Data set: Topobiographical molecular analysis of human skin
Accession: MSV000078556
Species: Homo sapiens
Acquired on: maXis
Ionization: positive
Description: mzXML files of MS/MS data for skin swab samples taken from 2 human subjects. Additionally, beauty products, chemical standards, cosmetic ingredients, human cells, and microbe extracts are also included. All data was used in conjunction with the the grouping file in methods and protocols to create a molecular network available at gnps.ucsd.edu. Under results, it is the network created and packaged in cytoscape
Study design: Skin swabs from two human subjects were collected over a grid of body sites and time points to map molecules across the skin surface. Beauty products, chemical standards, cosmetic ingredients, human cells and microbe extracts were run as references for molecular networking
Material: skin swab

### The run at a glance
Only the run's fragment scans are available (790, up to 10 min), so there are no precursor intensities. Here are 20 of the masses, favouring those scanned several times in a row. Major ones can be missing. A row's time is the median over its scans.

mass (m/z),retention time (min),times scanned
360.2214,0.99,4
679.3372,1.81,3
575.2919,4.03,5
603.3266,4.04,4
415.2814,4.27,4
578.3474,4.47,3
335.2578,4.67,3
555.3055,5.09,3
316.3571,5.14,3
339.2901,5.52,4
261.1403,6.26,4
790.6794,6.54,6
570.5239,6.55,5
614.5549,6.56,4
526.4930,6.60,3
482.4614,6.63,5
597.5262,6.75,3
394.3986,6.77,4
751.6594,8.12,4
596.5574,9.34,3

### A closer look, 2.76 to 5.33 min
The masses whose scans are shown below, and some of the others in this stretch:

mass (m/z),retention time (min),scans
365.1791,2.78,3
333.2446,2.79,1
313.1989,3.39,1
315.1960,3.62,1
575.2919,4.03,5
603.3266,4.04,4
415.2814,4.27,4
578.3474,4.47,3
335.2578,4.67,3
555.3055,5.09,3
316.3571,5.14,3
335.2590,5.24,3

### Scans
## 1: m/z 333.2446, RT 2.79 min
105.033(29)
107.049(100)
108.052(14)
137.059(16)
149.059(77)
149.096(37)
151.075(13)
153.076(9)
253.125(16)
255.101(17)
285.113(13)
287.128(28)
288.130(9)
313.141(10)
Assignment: Best ion formula, uncertain: C21H33O3+. (p = 0.56).
Peak formulas, by exact mass: 105.033 = C7H5O+; 107.049 = C7H7O+; 137.059 = C8H9O2+; 149.059 = C9H9O2+; 149.096 = C10H13O+; 151.075 = C9H11O2+

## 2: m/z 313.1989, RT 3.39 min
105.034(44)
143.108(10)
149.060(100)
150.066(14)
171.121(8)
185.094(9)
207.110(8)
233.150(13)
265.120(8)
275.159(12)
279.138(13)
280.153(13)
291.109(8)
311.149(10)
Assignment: Best ion formula, uncertain: C17H29O5+. A better scan would help confirm this. (p = 0.82).
Peak formulas, by exact mass: 105.034 = C7H5O+; 149.060 = C9H9O2+; 233.150 = C15H21O2+
Chance of each structure for C17H28O5 [M+H]+: Arteether, CCOC1OC2OC3(C)CCC4C(C)CCC(C1C)C24OO3 (0.18); not listed (0.82)

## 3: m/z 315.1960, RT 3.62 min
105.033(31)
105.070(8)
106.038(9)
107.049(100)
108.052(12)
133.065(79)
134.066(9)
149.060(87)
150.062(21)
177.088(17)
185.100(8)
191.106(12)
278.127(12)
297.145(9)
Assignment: Best ion formula, uncertain: C20H27O3+. A better scan would help confirm this. (p = 0.71).
Peak formulas, by exact mass: 105.033 = C7H5O+; 105.070 = C8H9+; 107.049 = C7H7O+; 133.065 = C9H9O+; 149.060 = C9H9O2+; 177.088 = C11H13O2+; 191.106 = C12H15O2+
Chance of each structure for C20H26O3 [M+H]+: Estradiol acetate, CC(=O)Oc1ccc2c(c1)CCC1C2CCC2(C)C(O)CCC12 (0.15); not listed (0.85)

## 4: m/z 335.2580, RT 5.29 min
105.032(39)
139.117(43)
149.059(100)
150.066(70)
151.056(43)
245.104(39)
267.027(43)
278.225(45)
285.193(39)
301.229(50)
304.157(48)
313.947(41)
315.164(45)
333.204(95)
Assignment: Best ion formula, uncertain: C21H35O3+.

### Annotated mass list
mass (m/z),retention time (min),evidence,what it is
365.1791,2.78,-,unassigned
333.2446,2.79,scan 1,tentatively C21H33O3+
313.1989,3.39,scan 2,tentatively C17H29O5+
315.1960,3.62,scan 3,tentatively C20H27O3+
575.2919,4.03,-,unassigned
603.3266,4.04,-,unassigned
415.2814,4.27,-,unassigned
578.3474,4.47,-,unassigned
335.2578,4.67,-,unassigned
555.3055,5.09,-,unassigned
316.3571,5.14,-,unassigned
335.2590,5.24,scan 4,tentatively C21H35O3+